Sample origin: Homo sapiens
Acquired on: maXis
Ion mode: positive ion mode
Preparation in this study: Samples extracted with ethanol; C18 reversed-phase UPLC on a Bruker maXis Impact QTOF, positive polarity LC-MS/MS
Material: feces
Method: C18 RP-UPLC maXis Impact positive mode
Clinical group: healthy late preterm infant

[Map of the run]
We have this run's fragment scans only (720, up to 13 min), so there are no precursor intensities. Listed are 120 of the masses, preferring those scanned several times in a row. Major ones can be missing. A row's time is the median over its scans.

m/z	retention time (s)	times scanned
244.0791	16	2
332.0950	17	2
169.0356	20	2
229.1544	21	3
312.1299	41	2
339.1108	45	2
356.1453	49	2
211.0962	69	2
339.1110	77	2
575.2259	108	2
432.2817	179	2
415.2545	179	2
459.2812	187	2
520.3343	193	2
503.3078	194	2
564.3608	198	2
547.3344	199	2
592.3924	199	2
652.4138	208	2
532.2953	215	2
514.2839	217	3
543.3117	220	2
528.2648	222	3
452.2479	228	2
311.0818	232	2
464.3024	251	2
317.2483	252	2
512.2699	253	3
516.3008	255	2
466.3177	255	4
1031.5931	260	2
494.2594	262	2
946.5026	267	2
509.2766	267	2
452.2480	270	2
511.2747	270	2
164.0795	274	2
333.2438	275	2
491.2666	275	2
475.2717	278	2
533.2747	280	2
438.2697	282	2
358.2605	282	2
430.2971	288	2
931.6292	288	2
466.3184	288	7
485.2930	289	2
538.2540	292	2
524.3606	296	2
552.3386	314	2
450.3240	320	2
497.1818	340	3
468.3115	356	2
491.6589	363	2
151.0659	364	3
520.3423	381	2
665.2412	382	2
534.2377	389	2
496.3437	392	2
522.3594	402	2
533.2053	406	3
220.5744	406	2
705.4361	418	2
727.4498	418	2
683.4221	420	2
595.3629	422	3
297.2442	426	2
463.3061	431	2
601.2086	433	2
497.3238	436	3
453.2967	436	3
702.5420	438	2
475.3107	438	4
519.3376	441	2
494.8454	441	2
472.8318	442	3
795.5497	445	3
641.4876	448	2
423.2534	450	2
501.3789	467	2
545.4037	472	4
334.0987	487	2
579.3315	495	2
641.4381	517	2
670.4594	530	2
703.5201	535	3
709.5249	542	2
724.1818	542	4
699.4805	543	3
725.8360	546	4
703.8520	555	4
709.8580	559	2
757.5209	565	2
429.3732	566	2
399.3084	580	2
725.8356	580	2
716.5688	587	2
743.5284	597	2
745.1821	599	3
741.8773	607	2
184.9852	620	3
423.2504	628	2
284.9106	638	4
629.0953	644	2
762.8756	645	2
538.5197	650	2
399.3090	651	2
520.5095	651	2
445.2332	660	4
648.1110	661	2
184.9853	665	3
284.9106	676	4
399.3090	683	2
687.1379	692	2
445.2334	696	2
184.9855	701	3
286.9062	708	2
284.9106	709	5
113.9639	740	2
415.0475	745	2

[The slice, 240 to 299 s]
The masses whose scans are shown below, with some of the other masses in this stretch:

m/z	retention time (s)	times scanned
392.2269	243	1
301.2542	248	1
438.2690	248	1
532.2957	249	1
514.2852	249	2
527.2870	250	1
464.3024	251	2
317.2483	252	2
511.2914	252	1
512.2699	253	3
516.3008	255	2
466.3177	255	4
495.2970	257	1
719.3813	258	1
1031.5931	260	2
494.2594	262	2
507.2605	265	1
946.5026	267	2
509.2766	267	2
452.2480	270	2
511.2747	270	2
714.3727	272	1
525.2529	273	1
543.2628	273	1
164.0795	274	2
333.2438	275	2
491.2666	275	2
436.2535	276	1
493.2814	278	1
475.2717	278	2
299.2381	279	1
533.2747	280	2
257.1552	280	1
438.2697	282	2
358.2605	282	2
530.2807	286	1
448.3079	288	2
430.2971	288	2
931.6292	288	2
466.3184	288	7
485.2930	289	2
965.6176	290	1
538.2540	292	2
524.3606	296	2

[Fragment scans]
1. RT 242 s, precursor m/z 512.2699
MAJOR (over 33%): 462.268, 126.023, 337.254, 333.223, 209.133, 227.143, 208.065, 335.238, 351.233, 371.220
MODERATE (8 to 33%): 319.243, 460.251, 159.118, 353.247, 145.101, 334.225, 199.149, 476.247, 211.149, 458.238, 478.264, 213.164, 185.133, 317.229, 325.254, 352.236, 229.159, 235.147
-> Assigned ions: 337.254 C24H33O+, 333.223 C24H29O+, 209.133 C16H17+, 126.023 C2H8NO3S+. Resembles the [M+H-H2O]+ spectrum of Taurocholic acid (CC(CCC(=O)NCCS(=O)(=O)O)C1CCC2C3C(O)CC4CC(O)CCC4(C)C3CC(O)C12C, m/z 498.2884); the precursor differs by +O -H2. (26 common, 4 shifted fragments) That gives C26H42NO7S+. The scaffold is a hypothesis.

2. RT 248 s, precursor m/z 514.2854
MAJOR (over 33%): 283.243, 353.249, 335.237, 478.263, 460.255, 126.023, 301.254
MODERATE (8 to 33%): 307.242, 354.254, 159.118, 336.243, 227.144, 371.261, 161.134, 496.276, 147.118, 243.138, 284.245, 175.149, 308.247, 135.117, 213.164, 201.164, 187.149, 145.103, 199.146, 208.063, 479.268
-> Peaks explained: 478.263 C26H40NO5S+, 460.255 C26H38NO4S+, 335.237 C24H31O+, 301.254 C21H33O+, 283.243 C21H31+, 126.023 C2H8NO3S+. Best ion formula, uncertain: C26H44NO7S+.

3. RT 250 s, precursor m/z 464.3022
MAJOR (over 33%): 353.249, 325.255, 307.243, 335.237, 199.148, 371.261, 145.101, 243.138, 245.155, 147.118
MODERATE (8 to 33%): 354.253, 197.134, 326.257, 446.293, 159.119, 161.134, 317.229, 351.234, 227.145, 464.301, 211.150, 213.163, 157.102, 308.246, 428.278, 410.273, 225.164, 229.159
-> Fragments: 371.261 C24H35O3+, 353.249 C24H33O2+, 335.237 C24H31O+, 325.255 C23H33O+, 307.243 C23H31+, 199.148 C15H19+. Ion C26H42NO6+, likely [M+H]+ of C26H41NO6; structure open. Likely class: Steroids and steroid derivatives.
Candidates for C26H41NO6 [M+H]+, with the chance of each:
0.17 CC(CCC(=O)NCC(=O)O)C1CCC2C3C(O)CC4CC(O)CCC4(C)C3CC(=O)C12C (in silico)
0.83 none of these

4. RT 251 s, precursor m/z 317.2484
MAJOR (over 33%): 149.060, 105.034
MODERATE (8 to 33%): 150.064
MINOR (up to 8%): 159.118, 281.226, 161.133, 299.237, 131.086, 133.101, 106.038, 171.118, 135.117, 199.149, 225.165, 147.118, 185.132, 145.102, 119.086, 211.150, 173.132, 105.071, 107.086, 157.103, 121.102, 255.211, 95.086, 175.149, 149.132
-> Fragment formulas: 159.118 C12H15+, 149.060 C9H9O2+, 105.034 C7H5O+. Composition C21H33O2+; not identified further.

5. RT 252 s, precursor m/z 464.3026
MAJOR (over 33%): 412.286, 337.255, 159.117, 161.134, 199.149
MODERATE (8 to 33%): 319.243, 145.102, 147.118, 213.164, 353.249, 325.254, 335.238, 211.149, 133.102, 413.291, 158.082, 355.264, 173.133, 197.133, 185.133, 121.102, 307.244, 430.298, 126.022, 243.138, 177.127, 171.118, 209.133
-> Peaks explained: 337.255 C24H33O+, 159.117 C12H15+. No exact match. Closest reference: glycohyocholic acid, CC(CCC(=O)NCC(=O)O)C1CCC2C3C(O)C(O)C4CC(O)CCC4(C)C3CCC12C ([M+H-H2O]+ 448.3057), shifted by +15.9949 (+O). (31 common, 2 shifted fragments) That gives C26H42NO6+. The formula is firmer than the structure.

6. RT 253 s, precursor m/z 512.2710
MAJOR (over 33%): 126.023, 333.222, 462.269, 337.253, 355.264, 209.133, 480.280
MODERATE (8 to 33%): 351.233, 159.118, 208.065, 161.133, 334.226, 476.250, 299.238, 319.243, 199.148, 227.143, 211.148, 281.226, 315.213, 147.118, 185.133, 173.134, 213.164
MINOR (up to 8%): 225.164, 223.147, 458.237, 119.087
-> Assigned product ions: 337.253 C24H33O+, 333.222 C24H29O+, 126.023 C2H8NO3S+. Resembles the [M+H-H2O]+ spectrum of taurohyocholic acid (CC(CCC(=O)NCCS(=O)(=O)O)C1CCC2C3C(O)C(O)C4CC(O)CCC4(C)C3CCC12C, m/z 498.2884); the precursor differs by +O -H2. (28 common, 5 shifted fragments) That gives C26H42NO7S+. Reads as CH2 oxidized to a carbonyl. The link is tentative.

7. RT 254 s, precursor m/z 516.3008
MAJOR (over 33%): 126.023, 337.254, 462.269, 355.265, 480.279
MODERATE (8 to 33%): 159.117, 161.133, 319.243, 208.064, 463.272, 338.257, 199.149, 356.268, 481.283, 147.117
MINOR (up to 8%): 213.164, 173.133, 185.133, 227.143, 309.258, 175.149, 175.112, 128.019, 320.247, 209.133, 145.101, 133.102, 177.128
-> Assigned ions: 480.279 C26H42NO5S+, 462.269 C26H40NO4S+, 355.265 C24H35O2+, 337.254 C24H33O+, 159.117 C12H15+, 126.023 C2H8NO3S+. C26H45NO7S, seen as [M+H]+. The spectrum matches taurohyocholic acid, CC(CCC(=O)NCCS(=O)(=O)O)C1CCC2C3C(O)C(O)C4CC(O)CCC4(C)C3CCC12C (MSI level 2).

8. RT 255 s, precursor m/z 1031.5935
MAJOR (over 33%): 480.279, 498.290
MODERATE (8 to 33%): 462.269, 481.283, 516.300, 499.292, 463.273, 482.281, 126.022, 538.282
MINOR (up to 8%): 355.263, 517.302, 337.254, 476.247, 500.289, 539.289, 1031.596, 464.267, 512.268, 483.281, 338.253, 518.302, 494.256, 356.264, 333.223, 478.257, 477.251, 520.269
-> Composition C52H91N2O14S2+; not identified further.

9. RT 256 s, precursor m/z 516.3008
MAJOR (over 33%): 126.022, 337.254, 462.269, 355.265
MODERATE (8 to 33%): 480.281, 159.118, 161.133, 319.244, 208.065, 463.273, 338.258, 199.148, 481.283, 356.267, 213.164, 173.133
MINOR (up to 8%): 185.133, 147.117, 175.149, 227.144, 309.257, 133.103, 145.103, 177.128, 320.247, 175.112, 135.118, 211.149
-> Assigned product ions: 462.269 C26H40NO4S+, 337.254 C24H33O+, 126.022 C2H8NO3S+. [M+H]+, C26H45NO7S, CC(CCC(=O)NCCS(=O)(=O)O)C1CCC2C3C(O)C(O)C4CC(O)CCC4(C)C3CCC12C, taurohyocholic acid [level 2]

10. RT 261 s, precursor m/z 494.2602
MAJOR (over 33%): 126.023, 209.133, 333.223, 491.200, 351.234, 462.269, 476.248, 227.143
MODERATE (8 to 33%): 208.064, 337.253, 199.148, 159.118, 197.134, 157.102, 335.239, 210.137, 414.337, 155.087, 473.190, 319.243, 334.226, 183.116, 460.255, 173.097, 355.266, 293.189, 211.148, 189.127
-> Best ion formula, uncertain: C26H40NO6S+. This ion alone may not settle the call.

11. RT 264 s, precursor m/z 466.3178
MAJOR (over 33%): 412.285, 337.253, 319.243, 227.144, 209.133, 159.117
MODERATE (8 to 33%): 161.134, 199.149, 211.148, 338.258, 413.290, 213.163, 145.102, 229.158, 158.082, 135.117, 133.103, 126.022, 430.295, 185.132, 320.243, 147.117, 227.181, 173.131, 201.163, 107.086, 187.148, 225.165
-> Fragments: 412.285 C26H38NO3+, 337.253 C24H33O+, 319.243 C24H31+, 227.144 C16H19O+. [M+H]+ of glycocholic acid (C26H43NO6); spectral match. CC(CCC(=O)NCC(=O)O)C1CCC2C3C(O)CC4CC(O)CCC4(C)C3CC(O)C12C Ambiguous: glycohyocholic acid (CC(CCC(=O)NCC(=O)O)C1CCC2C3C(O)C(O)C4CC(O)CCC4(C)C3CCC12C) fits too.

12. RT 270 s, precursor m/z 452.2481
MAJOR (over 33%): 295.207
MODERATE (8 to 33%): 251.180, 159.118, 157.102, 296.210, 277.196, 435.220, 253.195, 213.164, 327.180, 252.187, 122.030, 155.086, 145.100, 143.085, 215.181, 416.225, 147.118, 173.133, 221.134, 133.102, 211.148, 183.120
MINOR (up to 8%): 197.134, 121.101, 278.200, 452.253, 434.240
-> Assigned product ions: 295.207 C21H27O+, 251.180 C19H23+, 159.118 C12H15+, 157.102 C12H13+. Best ion formula, uncertain: C24H38NO5S+.

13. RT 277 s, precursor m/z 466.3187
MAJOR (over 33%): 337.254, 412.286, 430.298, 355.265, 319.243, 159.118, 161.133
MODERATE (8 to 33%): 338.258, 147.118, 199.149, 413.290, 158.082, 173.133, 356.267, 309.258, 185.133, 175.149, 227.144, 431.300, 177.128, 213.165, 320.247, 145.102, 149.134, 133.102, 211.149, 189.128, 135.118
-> Fragment formulas: 430.298 C26H40NO4+, 412.286 C26H38NO3+, 355.265 C24H35O2+, 337.254 C24H33O+, 319.243 C24H31+, 159.118 C12H15+. Putatively glycohyocholic acid (C26H43NO6, [M+H]+): CC(CCC(=O)NCC(=O)O)C1CCC2C3C(O)C(O)C4CC(O)CCC4(C)C3CCC12C

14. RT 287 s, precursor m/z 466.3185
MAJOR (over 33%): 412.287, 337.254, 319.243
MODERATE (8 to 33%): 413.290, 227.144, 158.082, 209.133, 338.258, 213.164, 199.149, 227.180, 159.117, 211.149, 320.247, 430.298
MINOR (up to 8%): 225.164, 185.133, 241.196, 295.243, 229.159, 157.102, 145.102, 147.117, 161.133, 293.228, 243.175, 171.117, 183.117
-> Fragment formulas: 412.287 C26H38NO3+, 337.254 C24H33O+, 319.243 C24H31+, 227.144 C16H19O+. Neutral formula C26H43NO6 ([M+H]+); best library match glycocholic acid, SMILES CC(CCC(=O)NCC(=O)O)C1CCC2C3C(O)CC4CC(O)CCC4(C)C3CC(O)C12C. The spectrum does not separate it from glycohyocholic acid (CC(CCC(=O)NCC(=O)O)C1CCC2C3C(O)C(O)C4CC(O)CCC4(C)C3CCC12C).

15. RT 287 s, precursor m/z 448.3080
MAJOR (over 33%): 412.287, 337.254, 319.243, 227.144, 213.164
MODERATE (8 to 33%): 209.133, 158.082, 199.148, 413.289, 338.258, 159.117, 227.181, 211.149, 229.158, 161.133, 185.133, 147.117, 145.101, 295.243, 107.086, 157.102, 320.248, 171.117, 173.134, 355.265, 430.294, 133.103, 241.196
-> Comes out with scan 13, and together they fit one molecule, C26H43NO6, as [M+H]+ there and [M+H-H2O]+ here. The ion is then C26H42NO5+.

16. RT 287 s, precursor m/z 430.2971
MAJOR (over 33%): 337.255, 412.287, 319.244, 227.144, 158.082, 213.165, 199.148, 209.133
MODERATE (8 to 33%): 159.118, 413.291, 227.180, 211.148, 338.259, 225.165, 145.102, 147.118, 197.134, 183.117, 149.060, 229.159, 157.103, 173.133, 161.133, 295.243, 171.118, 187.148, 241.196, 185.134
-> Elutes with scan 13, and together they fit one molecule, C26H43NO6, as [M+H]+ there and [M+H-2H2O]+ here. The ion is then C26H40NO4+.

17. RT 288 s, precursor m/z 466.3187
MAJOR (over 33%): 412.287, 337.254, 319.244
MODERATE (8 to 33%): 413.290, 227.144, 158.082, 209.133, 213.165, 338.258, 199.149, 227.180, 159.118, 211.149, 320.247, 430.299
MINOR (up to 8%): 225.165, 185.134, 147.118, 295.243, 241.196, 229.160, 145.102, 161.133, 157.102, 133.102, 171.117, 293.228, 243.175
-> Peaks explained: 412.287 C26H38NO3+, 337.254 C24H33O+, 319.244 C24H31+, 227.144 C16H19O+, 209.133 C16H17+, 158.082 C7H12NO3+. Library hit: glycocholic acid; C26H43NO6; [M+H]+; CC(CCC(=O)NCC(=O)O)C1CCC2C3C(O)CC4CC(O)CCC4(C)C3CC(O)C12C.

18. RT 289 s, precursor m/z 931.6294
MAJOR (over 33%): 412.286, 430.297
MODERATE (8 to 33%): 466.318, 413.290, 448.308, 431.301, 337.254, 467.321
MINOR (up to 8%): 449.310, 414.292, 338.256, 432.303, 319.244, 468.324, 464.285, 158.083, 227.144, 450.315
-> This mass peaks at the same time as that of scan 13, and the two masses fit one molecule, C26H43NO6, as [M+H]+ there and [2M+H]+ here. That would make the ion C52H87N2O12+.

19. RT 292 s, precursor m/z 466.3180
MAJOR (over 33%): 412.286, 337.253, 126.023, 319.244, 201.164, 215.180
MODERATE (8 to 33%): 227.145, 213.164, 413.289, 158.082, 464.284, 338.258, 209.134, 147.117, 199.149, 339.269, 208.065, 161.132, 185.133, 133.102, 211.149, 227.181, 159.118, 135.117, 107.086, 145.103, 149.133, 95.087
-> Assigned ions: 412.286 C26H38NO3+, 337.253 C24H33O+, 319.244 C24H31+. [M+H]+ of C26H43NO6: glycocholic acid, CC(CCC(=O)NCC(=O)O)C1CCC2C3C(O)CC4CC(O)CCC4(C)C3CC(O)C12C, or an isomer much like it.
Candidates for C26H43NO6 [M+H]+, with the chance of each:
0.48 glycocholic acid, CC(CCC(=O)NCC(=O)O)C1CCC2C3C(O)CC4CC(O)CCC4(C)C3CC(O)C12C
0.14 CC(CCC(=O)NCC(=O)O)C1CCC2C3(O)CCC4CC(O)CCC4(C)C3CC(O)C12C
0.04 glycohyocholic acid, CC(CCC(=O)NCC(=O)O)C1CCC2C3C(O)C(O)C4CC(O)CCC4(C)C3CCC12C
0.04 CC(CCC(=O)NCC(=O)O)C1CCC2C3CC(O)C4CC(O)CCC4(C)C3CC(O)C12C
0.30 none of these

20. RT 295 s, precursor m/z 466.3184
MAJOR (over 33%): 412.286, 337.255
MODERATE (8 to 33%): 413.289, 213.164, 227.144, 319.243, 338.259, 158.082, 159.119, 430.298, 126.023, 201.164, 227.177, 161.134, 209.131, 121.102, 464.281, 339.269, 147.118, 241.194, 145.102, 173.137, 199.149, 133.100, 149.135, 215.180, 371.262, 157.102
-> Fragments: 412.286 C26H38NO3+, 337.255 C24H33O+. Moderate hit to glycocholic acid, CC(CCC(=O)NCC(=O)O)C1CCC2C3C(O)CC4CC(O)CCC4(C)C3CC(O)C12C; C26H43NO6 as [M+H]+. The formula is firmer than the structure. The spectrum does not separate it from glycohyocholic acid (CC(CCC(=O)NCC(=O)O)C1CCC2C3C(O)C(O)C4CC(O)CCC4(C)C3CCC12C).

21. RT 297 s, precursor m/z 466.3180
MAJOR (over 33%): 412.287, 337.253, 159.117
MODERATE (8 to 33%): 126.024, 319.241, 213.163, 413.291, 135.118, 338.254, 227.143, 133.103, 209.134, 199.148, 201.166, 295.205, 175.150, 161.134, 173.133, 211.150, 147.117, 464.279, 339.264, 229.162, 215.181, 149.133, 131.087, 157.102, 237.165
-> Assigned product ions: 412.287 C26H38NO3+, 337.253 C24H33O+, 319.241 C24H31+, 213.163 C16H21+, 159.117 C12H15+, 135.118 C10H15+. C26H43NO6, [M+H]+: glycocholic acid or an isomer (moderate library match). CC(CCC(=O)NCC(=O)O)C1CCC2C3C(O)CC4CC(O)CCC4(C)C3CC(O)C12C Ambiguous: glycohyocholic acid (CC(CCC(=O)NCC(=O)O)C1CCC2C3C(O)C(O)C4CC(O)CCC4(C)C3CCC12C) fits too.

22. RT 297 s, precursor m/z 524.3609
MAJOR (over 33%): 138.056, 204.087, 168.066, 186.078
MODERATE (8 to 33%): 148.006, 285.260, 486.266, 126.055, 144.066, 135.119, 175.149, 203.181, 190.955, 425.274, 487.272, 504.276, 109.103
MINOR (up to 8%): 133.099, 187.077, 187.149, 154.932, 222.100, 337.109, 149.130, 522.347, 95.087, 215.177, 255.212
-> Fragments: 285.260 C21H33+, 204.087 C8H14NO5+, 186.078 C8H12NO4+, 168.066 C8H10NO3+, 138.056 C7H8NO2+, 126.055 C6H8NO2+. Ion C29H50NO7+, likely [M+H]+ of C29H49NO7; structure open.
Candidates for C29H49NO7 [M+H]+, with the chance of each:
0.08 CC(=O)NC1C(OC(C)C2CCC3C4CCC5CC(O)CCC5(C)C4CCC23C)OC(CO)C(O)C1O (in silico)
0.08 CC(=O)NC1C(OC2CCC3(C)C(CCC4C3CCC3(C)C(C(C)O)CCC43)C2)OC(CO)C(O)C1O (in silico)
0.84 none of these

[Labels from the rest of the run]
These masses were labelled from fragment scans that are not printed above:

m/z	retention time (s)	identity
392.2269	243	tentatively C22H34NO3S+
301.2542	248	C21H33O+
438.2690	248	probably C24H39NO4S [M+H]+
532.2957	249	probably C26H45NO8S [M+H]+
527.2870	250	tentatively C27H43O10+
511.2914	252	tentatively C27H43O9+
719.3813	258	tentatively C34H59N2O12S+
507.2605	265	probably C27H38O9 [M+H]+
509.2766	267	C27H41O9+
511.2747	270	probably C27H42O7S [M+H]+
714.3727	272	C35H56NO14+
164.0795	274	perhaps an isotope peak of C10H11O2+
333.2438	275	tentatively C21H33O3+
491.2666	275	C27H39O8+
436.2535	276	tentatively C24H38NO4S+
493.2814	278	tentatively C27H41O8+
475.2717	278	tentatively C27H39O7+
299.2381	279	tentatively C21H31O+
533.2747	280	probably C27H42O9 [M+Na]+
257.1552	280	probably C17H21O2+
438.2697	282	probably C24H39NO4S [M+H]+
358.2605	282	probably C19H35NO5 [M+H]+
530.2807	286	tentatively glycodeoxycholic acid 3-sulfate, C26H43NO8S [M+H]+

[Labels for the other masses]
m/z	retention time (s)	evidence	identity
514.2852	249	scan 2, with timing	probably [M+H-H2O]+ of the molecule that gives 532.2957 (C26H45NO8S)
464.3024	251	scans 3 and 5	probably C26H41NO6 [M+H]+
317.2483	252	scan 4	C21H33O2+
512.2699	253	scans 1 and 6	C26H42NO7S+
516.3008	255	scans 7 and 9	putatively taurohyocholic acid, C26H45NO7S [M+H]+
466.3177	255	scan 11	putatively glycocholic acid or an isomer, C26H43NO6 [M+H]+
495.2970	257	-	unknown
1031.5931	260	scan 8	C52H91N2O14S2+
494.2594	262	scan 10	tentatively C26H40NO6S+
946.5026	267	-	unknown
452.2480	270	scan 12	tentatively C24H38NO5S+
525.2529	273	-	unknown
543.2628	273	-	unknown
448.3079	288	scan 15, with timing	probably [M+H-H2O]+ of the molecule that gives 466.3184 (putatively glycohyocholic acid)
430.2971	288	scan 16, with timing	probably [M+H-2H2O]+ of the molecule that gives 466.3184 (putatively glycohyocholic acid)
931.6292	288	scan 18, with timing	probably [2M+H]+ of the molecule that gives 466.3184 (putatively glycohyocholic acid)
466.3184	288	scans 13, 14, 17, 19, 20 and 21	putatively glycohyocholic acid, C26H43NO6 [M+H]+
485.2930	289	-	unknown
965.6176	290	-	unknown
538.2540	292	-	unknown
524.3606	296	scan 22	probably C29H49NO7 [M+H]+

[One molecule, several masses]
- At 249 s, 2 masses probably come from one molecule, C26H45NO8S: 532.2957 [M+H]+ and 514.2852 [M+H-H2O]+.
- At 288 s, 4 masses probably come from one molecule, putatively glycohyocholic acid (C26H43NO6): 466.3184 [M+H]+, 448.3079 [M+H-H2O]+, 430.2971 [M+H-2H2O]+ and 931.6292 [2M+H]+.